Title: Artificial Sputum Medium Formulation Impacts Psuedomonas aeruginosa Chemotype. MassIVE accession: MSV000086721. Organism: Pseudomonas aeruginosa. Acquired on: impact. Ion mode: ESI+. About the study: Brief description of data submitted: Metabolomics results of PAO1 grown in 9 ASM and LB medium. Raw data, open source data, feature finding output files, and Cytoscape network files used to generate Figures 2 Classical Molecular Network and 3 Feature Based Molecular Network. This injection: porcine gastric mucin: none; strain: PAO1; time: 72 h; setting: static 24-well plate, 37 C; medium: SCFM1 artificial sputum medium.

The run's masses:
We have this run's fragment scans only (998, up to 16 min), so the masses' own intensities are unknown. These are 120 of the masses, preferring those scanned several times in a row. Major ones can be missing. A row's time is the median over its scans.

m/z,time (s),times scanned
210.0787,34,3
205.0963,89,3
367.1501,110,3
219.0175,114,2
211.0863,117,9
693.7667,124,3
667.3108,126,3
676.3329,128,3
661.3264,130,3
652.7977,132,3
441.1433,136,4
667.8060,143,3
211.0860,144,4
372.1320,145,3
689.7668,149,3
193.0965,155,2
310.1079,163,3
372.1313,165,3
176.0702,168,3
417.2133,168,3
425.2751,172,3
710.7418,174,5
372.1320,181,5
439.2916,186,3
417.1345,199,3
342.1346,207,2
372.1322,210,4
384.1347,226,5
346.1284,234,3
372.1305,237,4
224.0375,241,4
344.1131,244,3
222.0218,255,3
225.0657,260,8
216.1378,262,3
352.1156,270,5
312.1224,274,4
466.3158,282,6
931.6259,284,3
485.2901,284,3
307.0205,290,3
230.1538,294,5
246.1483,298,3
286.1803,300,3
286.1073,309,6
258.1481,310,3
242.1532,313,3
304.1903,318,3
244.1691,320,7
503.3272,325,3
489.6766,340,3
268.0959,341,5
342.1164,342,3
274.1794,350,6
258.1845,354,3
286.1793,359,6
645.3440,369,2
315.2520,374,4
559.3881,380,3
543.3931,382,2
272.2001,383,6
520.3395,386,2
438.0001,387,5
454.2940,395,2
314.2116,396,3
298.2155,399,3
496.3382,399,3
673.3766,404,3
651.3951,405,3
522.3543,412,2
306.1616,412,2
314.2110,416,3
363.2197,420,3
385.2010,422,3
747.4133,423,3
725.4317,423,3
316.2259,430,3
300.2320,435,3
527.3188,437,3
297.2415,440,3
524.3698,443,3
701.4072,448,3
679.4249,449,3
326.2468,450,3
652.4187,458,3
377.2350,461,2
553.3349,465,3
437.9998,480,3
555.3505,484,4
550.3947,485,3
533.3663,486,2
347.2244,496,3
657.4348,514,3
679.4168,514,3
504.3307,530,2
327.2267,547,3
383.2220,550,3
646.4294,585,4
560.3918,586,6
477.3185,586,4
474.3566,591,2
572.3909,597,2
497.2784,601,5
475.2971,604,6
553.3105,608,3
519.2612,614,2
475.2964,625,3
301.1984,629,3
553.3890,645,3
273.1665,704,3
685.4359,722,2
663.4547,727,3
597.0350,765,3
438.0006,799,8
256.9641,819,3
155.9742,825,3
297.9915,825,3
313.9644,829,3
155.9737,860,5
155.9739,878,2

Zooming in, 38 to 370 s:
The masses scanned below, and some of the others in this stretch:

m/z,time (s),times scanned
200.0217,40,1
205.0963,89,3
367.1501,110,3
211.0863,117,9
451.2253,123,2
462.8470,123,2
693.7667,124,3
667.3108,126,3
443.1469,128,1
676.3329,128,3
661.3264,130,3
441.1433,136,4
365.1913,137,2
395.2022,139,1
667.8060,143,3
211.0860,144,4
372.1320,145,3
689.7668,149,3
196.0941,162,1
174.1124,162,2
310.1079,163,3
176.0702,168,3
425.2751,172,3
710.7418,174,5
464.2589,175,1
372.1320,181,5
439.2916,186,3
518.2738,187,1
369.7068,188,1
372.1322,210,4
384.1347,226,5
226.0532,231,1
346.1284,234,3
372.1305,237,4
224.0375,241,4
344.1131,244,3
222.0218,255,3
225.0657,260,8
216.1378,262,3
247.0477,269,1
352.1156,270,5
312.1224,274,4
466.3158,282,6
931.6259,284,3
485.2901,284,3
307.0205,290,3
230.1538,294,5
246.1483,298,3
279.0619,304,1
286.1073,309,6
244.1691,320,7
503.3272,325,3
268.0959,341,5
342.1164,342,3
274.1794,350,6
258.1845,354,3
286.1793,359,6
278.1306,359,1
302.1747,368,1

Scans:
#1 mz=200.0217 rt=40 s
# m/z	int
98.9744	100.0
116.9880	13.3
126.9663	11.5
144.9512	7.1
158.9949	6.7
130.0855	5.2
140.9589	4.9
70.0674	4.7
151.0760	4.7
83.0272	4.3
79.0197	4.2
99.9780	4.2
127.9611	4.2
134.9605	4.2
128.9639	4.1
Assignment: Reads as inorganic or metal-containing ion.

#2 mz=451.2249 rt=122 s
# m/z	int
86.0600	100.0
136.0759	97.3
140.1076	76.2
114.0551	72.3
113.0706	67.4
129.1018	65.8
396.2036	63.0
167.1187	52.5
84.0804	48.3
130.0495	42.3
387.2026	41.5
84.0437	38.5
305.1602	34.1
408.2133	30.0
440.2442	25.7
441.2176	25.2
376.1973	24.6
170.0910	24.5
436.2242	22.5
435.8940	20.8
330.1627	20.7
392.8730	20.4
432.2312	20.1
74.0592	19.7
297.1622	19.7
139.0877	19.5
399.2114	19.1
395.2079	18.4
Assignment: By mass alone: 136.0759 C8H10NO+, 129.1018 C6H13N2O+, 114.0551 C5H8NO2+, 113.0706 C5H9N2O+, 86.0600 C4H8NO+. No formula scored well. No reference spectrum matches.

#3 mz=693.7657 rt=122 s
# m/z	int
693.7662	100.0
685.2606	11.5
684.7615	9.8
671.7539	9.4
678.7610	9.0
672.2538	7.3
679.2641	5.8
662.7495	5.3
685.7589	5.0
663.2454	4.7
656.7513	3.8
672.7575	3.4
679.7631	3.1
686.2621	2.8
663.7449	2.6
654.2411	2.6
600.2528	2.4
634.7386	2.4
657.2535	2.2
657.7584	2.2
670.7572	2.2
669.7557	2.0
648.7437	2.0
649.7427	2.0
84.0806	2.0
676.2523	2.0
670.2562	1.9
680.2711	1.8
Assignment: Mass differences fit CH3NO to 648.7437. By mass alone: 84.0806 C5H10N+. No formula scored well. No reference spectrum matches.

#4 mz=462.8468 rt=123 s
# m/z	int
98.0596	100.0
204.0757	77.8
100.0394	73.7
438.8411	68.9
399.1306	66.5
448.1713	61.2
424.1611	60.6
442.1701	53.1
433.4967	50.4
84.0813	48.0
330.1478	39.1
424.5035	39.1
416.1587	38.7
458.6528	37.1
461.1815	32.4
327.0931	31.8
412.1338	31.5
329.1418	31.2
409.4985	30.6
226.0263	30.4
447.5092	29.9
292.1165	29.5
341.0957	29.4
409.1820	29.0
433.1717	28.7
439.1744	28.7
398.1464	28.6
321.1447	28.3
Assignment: By mass alone: 100.0394 C4H6NO2+, 84.0813 C5H10N+. No formula scored well. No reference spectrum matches.

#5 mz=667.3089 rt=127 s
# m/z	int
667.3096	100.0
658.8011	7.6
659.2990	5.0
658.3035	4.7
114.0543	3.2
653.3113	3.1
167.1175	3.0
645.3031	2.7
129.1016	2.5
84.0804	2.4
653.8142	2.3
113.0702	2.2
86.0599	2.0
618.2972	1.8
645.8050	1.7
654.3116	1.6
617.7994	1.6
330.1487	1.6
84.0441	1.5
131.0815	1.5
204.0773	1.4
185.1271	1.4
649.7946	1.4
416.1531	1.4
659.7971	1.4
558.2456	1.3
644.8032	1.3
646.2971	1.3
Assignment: By mass alone: 167.1175 C9H15N2O+, 114.0543 C5H8NO2+, 113.0702 C5H9N2O+, 86.0599 C4H8NO+, 84.0804 C5H10N+. No formula scored well. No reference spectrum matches.

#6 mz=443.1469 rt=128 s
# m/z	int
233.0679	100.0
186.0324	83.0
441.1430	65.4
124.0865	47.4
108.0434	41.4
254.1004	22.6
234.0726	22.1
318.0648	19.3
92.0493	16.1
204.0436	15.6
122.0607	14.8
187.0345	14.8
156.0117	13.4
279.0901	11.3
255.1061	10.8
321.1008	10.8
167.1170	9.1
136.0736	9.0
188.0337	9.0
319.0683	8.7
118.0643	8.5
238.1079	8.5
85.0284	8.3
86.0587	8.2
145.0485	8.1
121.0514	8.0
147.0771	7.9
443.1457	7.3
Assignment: By mass alone: 118.0643 C8H8N+, 92.0493 C6H6N+, 86.0587 C4H8NO+, 85.0284 C4H5O2+. No formula scored well. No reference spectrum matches.

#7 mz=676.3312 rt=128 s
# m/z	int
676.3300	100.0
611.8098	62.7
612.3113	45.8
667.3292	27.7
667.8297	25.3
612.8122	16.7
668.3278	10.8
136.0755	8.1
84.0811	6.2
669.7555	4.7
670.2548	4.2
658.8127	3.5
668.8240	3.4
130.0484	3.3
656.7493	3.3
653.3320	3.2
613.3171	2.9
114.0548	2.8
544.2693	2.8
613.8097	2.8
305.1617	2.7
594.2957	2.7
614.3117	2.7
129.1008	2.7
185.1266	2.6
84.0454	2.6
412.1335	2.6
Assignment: Mass differences fit CH2O2 + H2O to 612.3113. By mass alone: 136.0755 C8H10NO+, 130.0484 C5H8NO3+, 84.0811 C5H10N+. No formula scored well. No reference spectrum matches.

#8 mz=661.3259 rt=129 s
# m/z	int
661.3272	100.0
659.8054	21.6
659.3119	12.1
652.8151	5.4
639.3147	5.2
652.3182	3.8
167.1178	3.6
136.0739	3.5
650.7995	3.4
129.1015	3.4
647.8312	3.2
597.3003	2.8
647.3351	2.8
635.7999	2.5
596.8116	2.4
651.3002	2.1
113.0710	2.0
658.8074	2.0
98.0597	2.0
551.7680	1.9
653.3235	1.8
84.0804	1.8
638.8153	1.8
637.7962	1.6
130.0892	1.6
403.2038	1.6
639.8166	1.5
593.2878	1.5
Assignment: By mass alone: 167.1178 C9H15N2O+, 113.0710 C5H9N2O+, 84.0804 C5H10N+. No formula scored well. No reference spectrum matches.

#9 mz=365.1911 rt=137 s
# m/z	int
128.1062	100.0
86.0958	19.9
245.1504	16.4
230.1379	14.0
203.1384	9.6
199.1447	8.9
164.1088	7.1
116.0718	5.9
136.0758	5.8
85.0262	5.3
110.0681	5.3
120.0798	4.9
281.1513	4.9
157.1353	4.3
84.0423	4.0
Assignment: Tentative composition C15H29N2O8+. This spectrum alone may not be enough to confirm it.

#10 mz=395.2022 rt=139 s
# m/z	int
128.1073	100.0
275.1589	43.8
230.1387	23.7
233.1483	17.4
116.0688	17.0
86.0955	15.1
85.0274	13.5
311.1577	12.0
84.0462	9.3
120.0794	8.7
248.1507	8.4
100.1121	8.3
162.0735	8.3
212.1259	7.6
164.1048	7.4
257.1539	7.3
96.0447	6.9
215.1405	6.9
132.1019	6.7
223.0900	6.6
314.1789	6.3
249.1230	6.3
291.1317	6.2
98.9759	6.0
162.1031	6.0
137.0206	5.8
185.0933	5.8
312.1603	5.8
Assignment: Mass differences fit C6H10O5 to 233.1483. By mass alone: 128.1073 C7H14NO+, 120.0794 C8H10N+, 100.1121 C6H14N+, 86.0955 C5H12N+, 85.0274 C4H5O2+. No formula scored well. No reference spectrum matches.

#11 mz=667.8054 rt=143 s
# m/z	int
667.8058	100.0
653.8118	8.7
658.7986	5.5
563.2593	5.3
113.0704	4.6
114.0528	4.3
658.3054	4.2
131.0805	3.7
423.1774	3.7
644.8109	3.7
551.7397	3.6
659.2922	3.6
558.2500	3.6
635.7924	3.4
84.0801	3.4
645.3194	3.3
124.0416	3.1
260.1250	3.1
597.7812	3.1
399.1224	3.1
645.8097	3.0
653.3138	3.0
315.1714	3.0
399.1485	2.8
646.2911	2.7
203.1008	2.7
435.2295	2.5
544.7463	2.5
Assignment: By mass alone: 131.0805 C5H11N2O2+, 113.0704 C5H9N2O+, 84.0801 C5H10N+. No formula scored well. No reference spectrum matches.

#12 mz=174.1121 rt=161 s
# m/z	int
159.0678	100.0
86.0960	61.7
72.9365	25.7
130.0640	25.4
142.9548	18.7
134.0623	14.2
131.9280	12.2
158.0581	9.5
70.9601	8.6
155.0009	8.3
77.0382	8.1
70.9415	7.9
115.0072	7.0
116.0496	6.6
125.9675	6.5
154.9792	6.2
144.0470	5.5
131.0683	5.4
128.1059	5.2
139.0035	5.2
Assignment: C8H16NO3+; most likely C8H15NO3 as [M+H]+. No structure assigned. Much of the strong signal is not assigned to this ion.

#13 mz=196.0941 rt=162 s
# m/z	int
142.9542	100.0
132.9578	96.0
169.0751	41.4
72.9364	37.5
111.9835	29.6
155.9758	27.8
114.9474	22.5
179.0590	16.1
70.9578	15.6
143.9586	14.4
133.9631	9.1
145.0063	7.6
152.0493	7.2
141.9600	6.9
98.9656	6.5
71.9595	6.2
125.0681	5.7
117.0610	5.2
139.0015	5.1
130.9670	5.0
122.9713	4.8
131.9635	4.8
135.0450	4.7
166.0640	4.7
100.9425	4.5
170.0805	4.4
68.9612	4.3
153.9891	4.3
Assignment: Appears at about the same time as scan 12, and the two masses fit one molecule, C8H15NO3, as [M+H]+ there and [M+Na]+ here. The ion is then C8H15NNaO3+.

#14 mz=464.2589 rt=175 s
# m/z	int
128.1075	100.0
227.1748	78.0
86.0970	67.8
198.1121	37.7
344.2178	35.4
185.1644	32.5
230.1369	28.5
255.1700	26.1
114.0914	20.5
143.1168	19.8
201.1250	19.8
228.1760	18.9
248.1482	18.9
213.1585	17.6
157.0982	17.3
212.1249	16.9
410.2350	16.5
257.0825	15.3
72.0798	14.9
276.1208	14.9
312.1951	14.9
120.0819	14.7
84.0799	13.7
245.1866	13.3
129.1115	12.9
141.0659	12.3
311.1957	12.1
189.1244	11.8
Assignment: By mass alone: 114.0914 C6H12NO+, 84.0799 C5H10N+, 72.0798 C4H10N+. No formula scored well. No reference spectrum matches.

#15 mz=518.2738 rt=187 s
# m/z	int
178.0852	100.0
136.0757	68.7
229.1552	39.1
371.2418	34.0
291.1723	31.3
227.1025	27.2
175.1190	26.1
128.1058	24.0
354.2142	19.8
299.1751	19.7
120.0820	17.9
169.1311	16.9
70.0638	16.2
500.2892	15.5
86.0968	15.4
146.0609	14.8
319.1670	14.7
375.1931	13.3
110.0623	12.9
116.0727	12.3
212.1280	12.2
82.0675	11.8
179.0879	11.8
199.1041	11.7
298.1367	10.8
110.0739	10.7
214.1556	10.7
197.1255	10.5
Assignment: By mass alone: 136.0757 C8H10NO+, 86.0968 C5H12N+, 70.0638 C4H8N+. No formula scored well. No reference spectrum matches.

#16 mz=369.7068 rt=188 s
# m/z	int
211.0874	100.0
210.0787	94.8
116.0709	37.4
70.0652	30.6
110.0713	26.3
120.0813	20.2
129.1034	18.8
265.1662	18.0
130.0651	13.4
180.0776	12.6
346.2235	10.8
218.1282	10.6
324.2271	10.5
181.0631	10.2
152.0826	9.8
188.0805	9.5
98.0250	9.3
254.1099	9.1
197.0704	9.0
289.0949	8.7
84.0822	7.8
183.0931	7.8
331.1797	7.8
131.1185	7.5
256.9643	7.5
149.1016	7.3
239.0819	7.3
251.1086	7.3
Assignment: By mass alone: 130.0651 C9H8N+, 116.0709 C5H10NO2+, 70.0652 C4H8N+. No formula scored well. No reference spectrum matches.

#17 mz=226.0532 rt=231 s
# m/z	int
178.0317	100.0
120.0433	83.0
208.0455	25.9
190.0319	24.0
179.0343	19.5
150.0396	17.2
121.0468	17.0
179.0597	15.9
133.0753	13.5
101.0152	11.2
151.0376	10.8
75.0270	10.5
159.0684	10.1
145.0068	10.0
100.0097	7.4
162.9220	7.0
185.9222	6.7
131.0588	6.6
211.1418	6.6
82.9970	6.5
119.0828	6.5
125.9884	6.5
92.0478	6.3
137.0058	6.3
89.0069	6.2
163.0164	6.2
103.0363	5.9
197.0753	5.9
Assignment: Mass differences fit 2 H2O to 190.0319. C10H12NO3S+; most likely C10H11NO3S as [M+H]+. No structure assigned.

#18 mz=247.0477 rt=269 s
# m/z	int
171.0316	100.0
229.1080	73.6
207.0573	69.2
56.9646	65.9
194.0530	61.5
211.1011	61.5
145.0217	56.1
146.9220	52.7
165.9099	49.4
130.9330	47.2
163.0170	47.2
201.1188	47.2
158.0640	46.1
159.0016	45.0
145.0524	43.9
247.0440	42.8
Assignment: Composition C13H8N2NaO2+; not identified further. Another ion of the same compound would help confirm this. Much of the strong signal is not assigned to this ion.

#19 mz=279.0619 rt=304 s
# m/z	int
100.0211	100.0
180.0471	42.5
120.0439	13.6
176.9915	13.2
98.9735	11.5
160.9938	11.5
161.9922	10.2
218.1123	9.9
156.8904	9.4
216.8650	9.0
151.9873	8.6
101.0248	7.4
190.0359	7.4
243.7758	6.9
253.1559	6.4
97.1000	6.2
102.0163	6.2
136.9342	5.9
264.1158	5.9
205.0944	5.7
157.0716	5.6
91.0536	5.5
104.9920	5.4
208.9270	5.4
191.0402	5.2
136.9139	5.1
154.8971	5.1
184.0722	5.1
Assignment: By mass alone: 97.1000 C7H13+, 91.0536 C7H7+. Tentative formulas, best first: C13H15N2OS2+, score 0.10. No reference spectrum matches.

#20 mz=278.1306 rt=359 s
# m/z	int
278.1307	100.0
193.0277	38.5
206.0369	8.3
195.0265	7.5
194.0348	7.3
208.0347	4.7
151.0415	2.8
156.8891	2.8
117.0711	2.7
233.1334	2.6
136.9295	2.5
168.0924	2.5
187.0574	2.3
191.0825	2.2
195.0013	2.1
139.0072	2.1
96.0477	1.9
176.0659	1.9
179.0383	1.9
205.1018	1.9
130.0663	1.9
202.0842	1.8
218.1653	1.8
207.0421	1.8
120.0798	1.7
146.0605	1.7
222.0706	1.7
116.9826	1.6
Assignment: Tentative composition C16H21ClNO+. Likely class: Quinolines and derivatives.

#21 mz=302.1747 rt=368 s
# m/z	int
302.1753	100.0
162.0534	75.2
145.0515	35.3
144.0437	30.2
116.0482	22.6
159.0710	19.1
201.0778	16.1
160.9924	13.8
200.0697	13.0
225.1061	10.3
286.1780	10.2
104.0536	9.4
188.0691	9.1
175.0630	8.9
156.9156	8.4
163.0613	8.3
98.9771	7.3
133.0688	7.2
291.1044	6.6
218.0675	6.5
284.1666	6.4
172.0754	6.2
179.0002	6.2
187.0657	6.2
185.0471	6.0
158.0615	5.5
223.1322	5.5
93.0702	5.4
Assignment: C18H24NO3+; most likely C18H23NO3 as [M+H]+. No structure assigned.

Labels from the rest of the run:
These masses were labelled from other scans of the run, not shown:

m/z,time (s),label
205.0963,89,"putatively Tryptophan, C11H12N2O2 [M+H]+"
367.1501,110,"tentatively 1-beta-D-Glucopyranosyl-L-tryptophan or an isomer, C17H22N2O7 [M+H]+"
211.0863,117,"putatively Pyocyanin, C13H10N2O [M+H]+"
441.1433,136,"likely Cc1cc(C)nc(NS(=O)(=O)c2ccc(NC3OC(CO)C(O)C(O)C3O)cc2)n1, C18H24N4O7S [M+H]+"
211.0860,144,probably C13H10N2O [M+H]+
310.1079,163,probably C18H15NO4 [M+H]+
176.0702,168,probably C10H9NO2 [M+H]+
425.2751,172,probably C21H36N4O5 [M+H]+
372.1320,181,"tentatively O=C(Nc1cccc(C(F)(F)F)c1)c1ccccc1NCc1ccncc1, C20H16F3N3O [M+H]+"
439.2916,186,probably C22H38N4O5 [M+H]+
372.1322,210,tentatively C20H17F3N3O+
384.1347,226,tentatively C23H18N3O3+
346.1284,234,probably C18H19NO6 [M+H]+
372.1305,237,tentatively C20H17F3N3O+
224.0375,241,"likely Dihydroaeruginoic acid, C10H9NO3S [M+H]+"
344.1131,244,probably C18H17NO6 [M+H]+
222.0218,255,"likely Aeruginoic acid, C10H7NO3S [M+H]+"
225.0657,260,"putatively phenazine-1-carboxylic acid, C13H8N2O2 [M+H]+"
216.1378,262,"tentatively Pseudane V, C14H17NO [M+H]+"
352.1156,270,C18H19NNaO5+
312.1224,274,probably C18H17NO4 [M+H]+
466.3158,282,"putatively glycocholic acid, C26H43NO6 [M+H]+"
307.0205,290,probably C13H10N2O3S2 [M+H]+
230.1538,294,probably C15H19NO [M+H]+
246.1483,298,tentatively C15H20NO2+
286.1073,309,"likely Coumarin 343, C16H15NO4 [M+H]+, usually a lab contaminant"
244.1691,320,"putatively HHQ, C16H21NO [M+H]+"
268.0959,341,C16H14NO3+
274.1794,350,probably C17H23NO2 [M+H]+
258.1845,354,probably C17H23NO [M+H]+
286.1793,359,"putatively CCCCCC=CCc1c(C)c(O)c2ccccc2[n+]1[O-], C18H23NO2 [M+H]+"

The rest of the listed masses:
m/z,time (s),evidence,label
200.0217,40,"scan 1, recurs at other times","probably an inorganic or metal-containing ion (perhaps background, or a peak's tail)"
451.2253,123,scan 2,unassigned
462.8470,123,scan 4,unassigned
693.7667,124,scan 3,unassigned
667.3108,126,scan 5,unassigned
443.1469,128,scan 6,unassigned
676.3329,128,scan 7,unassigned
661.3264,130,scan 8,unassigned
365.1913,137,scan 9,tentatively C15H29N2O8+
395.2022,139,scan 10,unassigned
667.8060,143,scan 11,unassigned
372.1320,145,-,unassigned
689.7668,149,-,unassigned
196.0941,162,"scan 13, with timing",probably [M+Na]+ of the molecule that gives 174.1124 (C8H15NO3)
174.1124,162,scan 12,probably C8H15NO3 [M+H]+ (the spectrum may be mixed)
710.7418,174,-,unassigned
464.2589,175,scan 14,unassigned
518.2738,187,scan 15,unassigned
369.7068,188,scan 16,unassigned
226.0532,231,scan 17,probably C10H11NO3S [M+H]+
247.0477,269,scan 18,probably C13H8N2NaO2+ (the spectrum may be mixed)
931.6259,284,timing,probably [2M+H]+ of the molecule that gives 466.3158 (putatively glycocholic acid)
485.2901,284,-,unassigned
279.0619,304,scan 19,unassigned
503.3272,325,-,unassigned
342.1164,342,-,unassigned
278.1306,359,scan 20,tentatively C16H21ClNO+
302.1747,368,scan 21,probably C18H23NO3 [M+H]+

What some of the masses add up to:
- At 162 s, 2 masses probably come from one molecule, C8H15NO3: 174.1124 [M+H]+ and 196.0941 [M+Na]+.
- At 282 s, 2 masses probably come from one molecule, putatively glycocholic acid (C26H43NO6): 466.3158 [M+H]+ and 931.6259 [2M+H]+.